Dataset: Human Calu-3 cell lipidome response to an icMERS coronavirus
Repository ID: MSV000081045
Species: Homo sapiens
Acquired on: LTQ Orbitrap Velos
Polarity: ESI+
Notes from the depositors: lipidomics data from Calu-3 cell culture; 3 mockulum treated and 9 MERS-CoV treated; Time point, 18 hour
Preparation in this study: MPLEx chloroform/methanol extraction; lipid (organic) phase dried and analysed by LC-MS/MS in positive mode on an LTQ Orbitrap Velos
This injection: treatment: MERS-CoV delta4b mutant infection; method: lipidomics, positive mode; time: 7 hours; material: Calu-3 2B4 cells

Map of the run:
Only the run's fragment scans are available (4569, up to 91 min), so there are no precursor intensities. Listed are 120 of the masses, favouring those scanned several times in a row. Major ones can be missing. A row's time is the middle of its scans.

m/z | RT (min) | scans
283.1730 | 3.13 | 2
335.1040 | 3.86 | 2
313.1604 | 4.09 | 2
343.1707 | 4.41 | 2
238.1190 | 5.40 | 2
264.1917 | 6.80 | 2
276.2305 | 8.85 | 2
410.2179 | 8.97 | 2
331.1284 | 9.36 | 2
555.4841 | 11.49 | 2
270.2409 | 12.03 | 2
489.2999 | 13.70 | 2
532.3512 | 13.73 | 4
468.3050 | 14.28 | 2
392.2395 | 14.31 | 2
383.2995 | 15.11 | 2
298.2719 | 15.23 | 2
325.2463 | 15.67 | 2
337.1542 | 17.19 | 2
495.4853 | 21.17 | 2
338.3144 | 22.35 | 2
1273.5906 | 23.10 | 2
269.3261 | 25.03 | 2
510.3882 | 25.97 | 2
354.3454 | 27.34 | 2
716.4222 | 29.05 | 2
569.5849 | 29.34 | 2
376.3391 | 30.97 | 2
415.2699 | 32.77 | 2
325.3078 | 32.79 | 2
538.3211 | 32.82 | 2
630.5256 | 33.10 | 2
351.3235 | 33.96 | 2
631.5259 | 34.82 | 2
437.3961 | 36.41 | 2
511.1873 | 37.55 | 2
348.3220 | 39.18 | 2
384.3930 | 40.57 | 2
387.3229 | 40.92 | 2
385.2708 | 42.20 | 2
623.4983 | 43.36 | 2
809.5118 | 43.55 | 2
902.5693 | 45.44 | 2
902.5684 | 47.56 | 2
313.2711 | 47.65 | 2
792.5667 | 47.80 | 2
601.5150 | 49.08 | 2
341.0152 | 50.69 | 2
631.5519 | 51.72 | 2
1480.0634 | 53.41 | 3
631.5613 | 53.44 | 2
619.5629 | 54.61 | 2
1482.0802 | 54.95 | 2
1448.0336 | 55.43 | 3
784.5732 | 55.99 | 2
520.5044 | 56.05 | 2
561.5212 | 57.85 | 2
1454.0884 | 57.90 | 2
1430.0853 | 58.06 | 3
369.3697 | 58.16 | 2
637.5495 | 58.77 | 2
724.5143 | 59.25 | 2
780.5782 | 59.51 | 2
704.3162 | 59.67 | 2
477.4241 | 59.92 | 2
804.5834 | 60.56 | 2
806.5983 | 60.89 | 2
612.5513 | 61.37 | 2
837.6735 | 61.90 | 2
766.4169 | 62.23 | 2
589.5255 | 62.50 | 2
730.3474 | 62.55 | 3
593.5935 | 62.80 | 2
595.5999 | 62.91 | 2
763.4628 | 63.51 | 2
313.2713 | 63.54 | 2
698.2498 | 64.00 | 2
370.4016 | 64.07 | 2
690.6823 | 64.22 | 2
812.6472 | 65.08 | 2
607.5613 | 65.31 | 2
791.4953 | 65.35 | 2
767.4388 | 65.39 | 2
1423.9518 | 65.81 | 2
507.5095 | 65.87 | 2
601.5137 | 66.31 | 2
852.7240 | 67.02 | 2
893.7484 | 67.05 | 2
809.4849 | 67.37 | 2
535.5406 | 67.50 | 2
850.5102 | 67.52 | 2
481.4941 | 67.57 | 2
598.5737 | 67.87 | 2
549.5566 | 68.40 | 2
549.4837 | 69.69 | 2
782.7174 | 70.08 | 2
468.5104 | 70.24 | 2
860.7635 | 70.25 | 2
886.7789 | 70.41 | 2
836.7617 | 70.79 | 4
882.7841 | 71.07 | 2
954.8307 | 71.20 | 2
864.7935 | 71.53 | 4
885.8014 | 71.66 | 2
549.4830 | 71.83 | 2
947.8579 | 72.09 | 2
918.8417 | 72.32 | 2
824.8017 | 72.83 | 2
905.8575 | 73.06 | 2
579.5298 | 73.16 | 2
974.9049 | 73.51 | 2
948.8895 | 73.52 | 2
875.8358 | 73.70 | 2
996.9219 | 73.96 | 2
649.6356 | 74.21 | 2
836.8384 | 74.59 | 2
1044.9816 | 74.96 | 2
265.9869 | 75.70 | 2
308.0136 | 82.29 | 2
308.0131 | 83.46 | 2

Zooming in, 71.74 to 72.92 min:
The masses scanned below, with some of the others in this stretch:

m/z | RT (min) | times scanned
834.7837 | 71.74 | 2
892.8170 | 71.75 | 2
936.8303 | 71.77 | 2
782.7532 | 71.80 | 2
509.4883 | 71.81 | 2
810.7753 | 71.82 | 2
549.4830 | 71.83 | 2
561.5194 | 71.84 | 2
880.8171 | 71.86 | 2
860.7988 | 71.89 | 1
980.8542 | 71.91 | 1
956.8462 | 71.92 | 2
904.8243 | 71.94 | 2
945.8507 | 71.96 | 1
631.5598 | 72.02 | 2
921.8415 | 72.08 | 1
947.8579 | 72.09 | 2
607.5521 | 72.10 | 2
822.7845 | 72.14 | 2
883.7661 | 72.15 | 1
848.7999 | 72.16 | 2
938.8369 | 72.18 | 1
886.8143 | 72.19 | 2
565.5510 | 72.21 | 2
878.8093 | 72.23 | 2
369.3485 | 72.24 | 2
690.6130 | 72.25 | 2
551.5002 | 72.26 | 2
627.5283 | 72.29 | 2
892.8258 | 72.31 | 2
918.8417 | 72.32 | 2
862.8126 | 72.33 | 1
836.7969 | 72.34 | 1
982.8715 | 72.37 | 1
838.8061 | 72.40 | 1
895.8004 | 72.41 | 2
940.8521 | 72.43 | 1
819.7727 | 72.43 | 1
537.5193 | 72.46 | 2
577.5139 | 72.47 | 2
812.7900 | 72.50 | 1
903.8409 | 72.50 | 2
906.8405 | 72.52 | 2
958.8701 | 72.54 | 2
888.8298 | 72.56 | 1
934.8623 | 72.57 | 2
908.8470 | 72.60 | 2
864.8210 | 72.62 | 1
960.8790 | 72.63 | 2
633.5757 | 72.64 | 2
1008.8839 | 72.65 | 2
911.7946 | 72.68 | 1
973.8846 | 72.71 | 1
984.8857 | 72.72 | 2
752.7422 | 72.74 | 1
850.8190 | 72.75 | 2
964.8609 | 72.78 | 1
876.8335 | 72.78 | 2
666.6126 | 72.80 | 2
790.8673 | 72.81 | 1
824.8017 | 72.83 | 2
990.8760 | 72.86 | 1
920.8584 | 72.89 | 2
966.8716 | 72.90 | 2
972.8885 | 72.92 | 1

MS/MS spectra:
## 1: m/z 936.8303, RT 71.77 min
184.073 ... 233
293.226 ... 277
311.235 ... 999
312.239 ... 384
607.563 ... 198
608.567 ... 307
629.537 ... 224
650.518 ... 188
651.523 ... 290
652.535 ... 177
Tentative composition C61H110NO5+. A better scan would help confirm this. (p = 0.72).
Annotated peaks:
- 293.226 C22H29+
- 311.235 C22H31O+
- 607.563 C39H75O4+
- 629.537 C40H71NO4+•

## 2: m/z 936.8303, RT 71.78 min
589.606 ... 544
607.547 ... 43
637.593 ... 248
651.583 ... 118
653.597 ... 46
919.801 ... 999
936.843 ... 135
Tentative composition C61H110NO5+. A better scan would help confirm this.

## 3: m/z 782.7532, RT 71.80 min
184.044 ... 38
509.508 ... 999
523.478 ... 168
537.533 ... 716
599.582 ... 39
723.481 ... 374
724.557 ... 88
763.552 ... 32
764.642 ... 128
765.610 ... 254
Tentative composition C49H100NO5+. Some main peaks are unassigned, so the spectrum may be mixed.

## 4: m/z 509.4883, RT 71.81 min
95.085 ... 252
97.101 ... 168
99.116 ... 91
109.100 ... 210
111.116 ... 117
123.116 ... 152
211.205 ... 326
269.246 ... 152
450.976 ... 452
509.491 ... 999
Tentative composition C33H65O3+. A better scan would help confirm this. (p = 0.76).
Annotated peaks:
- 95.085 C7H11+
- 97.101 C7H13+
- 99.116 C7H15+
- 109.100 C8H13+
- 111.116 C8H15+
- 123.116 C9H15+
- 211.205 C14H27O+
- 269.246 C17H33O2+
- 509.491 C33H65O3+ precursor

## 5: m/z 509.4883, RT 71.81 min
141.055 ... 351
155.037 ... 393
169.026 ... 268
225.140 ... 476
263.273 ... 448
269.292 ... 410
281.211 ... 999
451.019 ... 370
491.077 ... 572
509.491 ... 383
Tentative composition C33H65O3+. A better scan would help confirm this. Some main peaks are unassigned, so the spectrum may be mixed.

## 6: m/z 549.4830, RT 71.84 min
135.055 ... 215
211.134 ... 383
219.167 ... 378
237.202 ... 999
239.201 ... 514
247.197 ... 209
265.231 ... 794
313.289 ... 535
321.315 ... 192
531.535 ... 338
Ion formula C35H65O4+; adduct and structure open. A better scan would help confirm this.

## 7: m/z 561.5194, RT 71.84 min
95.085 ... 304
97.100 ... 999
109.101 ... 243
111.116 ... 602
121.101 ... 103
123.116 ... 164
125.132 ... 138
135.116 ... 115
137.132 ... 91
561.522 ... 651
Candidate ion formulas, none certain: C37H69O3+ 0.87. If C37H69O3+: assigned product ions: 137.132 C10H17+, 135.116 C10H15+, 125.132 C9H17+, 123.116 C9H15+, 121.101 C9H13+, 111.116 C8H15+, 109.101 C8H13+, 97.100 C7H13+, 95.085 C7H11+.

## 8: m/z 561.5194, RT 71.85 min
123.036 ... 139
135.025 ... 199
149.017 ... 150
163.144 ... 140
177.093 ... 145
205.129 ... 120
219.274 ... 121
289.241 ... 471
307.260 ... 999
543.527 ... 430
Tentative composition C37H69O3+. Another ion of the same compound would help confirm this. Some main peaks are unassigned, so the spectrum may be mixed.

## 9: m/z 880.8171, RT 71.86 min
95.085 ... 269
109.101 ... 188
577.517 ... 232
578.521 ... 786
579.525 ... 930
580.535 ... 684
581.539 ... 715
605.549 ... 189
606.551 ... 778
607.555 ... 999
Tentative composition C55H108NO6+. The selected precursor is its M+2 isotope peak.

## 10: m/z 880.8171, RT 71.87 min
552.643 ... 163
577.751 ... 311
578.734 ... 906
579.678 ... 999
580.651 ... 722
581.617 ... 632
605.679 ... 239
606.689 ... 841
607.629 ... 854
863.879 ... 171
Tentative composition C55H108NO6+. The selected precursor is its M+2 isotope peak.

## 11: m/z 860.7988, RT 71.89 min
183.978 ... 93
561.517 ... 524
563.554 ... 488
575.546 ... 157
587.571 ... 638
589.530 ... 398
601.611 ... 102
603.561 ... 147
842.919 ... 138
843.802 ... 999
Tentative composition C55H106NO5+.

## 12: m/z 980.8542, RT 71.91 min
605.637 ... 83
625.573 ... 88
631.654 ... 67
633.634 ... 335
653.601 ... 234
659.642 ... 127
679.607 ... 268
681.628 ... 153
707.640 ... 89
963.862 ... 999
Tentative composition C63H114NO6+. A better scan would help confirm this. (p = 0.76).
Annotated peaks:
- 625.573 C39H77O5+
- 963.862 C63H113NO5+•

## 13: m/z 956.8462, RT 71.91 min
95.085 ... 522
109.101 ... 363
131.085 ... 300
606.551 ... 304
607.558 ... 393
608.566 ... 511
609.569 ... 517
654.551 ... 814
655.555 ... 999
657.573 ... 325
Tentative composition C61H112NO6+. The selected precursor is its M+2 isotope peak. (p = 0.78)

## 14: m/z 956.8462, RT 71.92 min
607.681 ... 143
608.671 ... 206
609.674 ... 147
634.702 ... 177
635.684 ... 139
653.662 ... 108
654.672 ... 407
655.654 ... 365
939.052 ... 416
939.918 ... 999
Tentative composition C61H112NO6+. The selected precursor is its M+2 isotope peak.

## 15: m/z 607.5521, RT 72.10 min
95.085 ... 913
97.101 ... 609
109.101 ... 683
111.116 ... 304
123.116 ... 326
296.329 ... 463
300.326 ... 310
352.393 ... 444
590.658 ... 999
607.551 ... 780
By mass alone: 123.116 C9H15+, 111.116 C8H15+, 109.101 C8H13+, 97.101 C7H13+, 95.085 C7H11+.

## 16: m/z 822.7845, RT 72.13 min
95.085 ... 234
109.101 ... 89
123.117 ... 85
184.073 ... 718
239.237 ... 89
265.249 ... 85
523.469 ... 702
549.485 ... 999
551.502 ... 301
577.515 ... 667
By mass alone: 123.117 C9H15+, 109.101 C8H13+, 95.085 C7H11+.

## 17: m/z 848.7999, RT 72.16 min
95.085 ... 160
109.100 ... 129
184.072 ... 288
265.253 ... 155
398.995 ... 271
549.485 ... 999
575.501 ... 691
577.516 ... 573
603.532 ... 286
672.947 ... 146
Tentative composition C54H106NO5+.
Annotated peaks:
- 95.085 C7H11+
- 109.100 C8H13+
- 265.253 C18H33O+
- 549.485 C35H65O4+
- 577.516 C37H69O4+

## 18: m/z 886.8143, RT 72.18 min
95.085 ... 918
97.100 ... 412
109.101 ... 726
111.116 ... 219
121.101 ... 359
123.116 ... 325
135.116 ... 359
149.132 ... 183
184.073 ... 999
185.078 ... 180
By mass alone: 149.132 C11H17+, 135.116 C10H15+, 123.116 C9H15+, 121.101 C9H13+, 111.116 C8H15+, 109.101 C8H13+, 97.100 C7H13+, 95.085 C7H11+.

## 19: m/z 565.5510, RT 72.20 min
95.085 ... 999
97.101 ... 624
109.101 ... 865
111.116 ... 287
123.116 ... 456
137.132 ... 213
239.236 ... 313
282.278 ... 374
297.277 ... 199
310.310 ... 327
Candidate ion formulas, none certain: C37H73O3+ 0.74. The first would be C37H72O3 as [M+H]+. If C37H73O3+: fragments: 297.277 C19H37O2+, 239.236 C16H31O+, 137.132 C10H17+, 123.116 C9H15+, 111.116 C8H15+, 109.101 C8H13+, 97.101 C7H13+, 95.085 C7H11+.

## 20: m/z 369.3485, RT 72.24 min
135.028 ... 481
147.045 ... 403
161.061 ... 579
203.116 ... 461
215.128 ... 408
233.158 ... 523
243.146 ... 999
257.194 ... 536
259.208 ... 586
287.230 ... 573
Ion formula C27H45+; adduct and structure open. A better scan would help confirm this. Some main peaks are unassigned, so the spectrum may be mixed.

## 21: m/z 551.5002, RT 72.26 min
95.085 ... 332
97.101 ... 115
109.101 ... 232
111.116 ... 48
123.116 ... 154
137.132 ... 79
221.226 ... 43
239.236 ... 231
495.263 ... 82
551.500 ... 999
Ion formula C35H67O4+; adduct and structure open. (p = 1.00). Class: Glycerolipids.
Annotated peaks:
- 95.085 C7H11+
- 97.101 C7H13+
- 109.101 C8H13+
- 111.116 C8H15+
- 123.116 C9H15+
- 137.132 C10H17+
- 221.226 C16H29+
- 239.236 C16H31O+
- 551.500 C35H67O4+ precursor

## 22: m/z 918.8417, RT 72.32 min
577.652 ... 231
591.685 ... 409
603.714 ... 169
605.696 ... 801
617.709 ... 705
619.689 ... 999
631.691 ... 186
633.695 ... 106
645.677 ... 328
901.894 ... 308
Tentative composition C58H112NO6+.

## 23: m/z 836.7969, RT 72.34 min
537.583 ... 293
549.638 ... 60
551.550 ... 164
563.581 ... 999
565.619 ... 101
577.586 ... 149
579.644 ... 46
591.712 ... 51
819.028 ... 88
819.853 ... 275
Tentative composition C53H106NO5+. A better scan would help confirm this.

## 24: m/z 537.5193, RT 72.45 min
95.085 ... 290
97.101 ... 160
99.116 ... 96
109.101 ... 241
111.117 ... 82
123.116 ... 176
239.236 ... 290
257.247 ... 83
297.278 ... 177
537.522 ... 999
Candidate ion formulas, none certain: C35H69O3+ 0.77. The first would be C35H68O3 as [M+H]+. If C35H69O3+: fragments: 297.278 C19H37O2+, 257.247 C16H33O2+, 239.236 C16H31O+, 123.116 C9H15+, 111.117 C8H15+, 109.101 C8H13+, 99.116 C7H15+, 97.101 C7H13+, 95.085 C7H11+.

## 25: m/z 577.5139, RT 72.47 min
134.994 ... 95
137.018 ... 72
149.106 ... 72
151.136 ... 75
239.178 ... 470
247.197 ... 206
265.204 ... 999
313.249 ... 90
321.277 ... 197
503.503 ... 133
Ion formula C37H69O4+; adduct and structure open. A better scan would help confirm this.

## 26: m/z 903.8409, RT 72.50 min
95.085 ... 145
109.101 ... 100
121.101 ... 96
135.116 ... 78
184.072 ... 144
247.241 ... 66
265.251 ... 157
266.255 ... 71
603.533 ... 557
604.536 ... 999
By mass alone: 135.116 C10H15+, 121.101 C9H13+, 109.101 C8H13+, 95.085 C7H11+.

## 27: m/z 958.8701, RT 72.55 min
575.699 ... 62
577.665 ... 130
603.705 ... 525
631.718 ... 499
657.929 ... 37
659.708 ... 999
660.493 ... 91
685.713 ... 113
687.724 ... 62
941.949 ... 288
Ion formula C61H116NO6+; adduct and structure open. A better scan would help confirm this.

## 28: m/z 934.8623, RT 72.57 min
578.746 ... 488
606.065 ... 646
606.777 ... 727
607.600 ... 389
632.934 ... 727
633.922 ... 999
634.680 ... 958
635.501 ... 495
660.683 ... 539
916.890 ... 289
Tentative composition C59H114NO6+. The selected precursor is its M+2 isotope peak.

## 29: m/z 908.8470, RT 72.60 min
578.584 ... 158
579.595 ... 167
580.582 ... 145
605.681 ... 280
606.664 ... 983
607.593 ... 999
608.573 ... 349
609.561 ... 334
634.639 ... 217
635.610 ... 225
Tentative composition C57H112NO6+. The selected precursor is its M+2 isotope peak.

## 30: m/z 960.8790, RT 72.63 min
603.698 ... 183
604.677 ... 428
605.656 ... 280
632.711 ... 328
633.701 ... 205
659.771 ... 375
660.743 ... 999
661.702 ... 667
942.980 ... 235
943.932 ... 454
Tentative composition C61H116NO6+. The selected precursor is its M+2 isotope peak.

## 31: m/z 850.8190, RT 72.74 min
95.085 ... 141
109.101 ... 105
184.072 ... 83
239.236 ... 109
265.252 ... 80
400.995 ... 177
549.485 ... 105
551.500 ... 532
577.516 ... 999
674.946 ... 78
Tentative composition C54H108NO5+. A better scan would help confirm this. Some main peaks are unassigned, so the spectrum may be mixed.

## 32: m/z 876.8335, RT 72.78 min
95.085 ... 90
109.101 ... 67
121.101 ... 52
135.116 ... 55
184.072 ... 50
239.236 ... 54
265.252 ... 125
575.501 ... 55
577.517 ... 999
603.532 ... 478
By mass alone: 135.116 C10H15+, 121.101 C9H13+, 109.101 C8H13+, 95.085 C7H11+.

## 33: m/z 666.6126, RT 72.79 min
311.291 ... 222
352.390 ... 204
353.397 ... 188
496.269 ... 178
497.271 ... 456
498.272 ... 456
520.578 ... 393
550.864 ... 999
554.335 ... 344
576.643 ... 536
Ion formula C45H80NO2+; adduct and structure open. A better scan would help confirm this.

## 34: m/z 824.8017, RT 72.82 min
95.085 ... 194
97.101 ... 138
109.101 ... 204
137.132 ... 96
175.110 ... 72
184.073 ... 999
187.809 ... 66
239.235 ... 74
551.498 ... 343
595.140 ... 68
By mass alone: 137.132 C10H17+, 109.101 C8H13+, 97.101 C7H13+, 95.085 C7H11+.

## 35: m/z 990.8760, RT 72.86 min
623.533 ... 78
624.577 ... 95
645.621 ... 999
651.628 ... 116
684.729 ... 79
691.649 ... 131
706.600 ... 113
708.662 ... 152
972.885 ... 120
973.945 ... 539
Tentative composition C65H116NO5+. A better scan would help confirm this. (p = 0.72).
Annotated peaks:
- 645.621 C46H79N+•
- 651.628 C42H83O4+
- 708.662 C48H86NO2+

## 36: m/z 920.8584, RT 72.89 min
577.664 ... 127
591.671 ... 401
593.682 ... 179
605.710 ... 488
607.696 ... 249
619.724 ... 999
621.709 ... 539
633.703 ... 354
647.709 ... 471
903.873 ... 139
Tentative composition C58H114NO6+.

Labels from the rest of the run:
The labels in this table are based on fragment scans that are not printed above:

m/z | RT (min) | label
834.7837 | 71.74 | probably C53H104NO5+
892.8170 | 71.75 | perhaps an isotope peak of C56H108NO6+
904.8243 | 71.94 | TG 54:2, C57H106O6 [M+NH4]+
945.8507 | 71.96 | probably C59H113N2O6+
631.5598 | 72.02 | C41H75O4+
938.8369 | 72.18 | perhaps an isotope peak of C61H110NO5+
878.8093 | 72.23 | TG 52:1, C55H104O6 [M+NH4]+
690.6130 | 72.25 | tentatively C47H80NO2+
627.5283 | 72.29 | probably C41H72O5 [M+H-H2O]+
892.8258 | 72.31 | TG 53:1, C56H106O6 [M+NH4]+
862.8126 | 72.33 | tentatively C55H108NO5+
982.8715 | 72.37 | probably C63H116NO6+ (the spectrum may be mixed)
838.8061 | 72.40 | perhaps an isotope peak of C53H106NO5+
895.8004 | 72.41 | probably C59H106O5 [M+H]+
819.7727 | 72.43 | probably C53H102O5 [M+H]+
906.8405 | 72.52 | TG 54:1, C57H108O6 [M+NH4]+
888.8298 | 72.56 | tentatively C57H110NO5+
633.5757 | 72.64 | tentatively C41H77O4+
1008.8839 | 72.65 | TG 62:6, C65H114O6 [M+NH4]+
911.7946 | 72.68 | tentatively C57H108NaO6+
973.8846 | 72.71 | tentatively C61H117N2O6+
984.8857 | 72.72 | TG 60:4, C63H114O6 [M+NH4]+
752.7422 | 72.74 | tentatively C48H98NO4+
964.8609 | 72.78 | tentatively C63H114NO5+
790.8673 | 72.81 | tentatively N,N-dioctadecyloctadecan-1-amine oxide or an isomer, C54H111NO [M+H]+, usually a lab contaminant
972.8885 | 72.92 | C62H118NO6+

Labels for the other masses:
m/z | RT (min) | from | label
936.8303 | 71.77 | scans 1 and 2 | tentatively C61H110NO5+
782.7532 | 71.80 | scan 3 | tentatively C49H100NO5+ (the spectrum may be mixed)
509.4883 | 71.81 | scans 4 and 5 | tentatively C33H65O3+
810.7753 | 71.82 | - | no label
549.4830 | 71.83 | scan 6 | probably C35H65O4+
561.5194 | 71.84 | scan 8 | tentatively C37H69O3+ (the spectrum may be mixed)
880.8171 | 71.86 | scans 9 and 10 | perhaps an isotope peak of C55H108NO6+
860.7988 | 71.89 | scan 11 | tentatively C55H106NO5+
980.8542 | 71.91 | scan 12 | tentatively C63H114NO6+
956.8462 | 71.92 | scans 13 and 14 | perhaps an isotope peak of C61H112NO6+
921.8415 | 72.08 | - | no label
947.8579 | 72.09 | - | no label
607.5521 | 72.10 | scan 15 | no label
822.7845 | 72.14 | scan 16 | no label
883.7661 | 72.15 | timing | probably [M+Na]+ of the molecule that gives 878.8093 (TG 52:1)
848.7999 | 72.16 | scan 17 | tentatively C54H106NO5+
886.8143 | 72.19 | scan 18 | no label
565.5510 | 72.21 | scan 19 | no label
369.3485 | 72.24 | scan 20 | probably C27H45+ (the spectrum may be mixed)
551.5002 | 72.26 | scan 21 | C35H67O4+
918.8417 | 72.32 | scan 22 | tentatively C58H112NO6+
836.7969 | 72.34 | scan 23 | tentatively C53H106NO5+
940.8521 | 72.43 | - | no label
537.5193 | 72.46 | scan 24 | no label
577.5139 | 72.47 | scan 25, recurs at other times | probably C37H69O4+ (perhaps background, or a peak's tail)
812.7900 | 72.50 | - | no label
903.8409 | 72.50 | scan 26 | no label
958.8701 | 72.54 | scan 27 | probably C61H116NO6+
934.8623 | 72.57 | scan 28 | perhaps an isotope peak of C59H114NO6+
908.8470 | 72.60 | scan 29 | perhaps an isotope peak of C57H112NO6+
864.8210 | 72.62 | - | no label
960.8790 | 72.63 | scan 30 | perhaps an isotope peak of C61H116NO6+
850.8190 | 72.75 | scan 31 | tentatively C54H108NO5+ (the spectrum may be mixed)
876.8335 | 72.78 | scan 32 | no label
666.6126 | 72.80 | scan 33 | probably C45H80NO2+
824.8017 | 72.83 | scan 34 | no label
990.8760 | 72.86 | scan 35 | tentatively C65H116NO5+
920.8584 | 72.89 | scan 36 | tentatively C58H114NO6+
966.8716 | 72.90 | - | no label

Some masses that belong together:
- At 72.23 min, 2 masses probably come from one molecule, TG 52:1 (C55H104O6): 878.8093 [M+NH4]+ and 883.7661 [M+Na]+.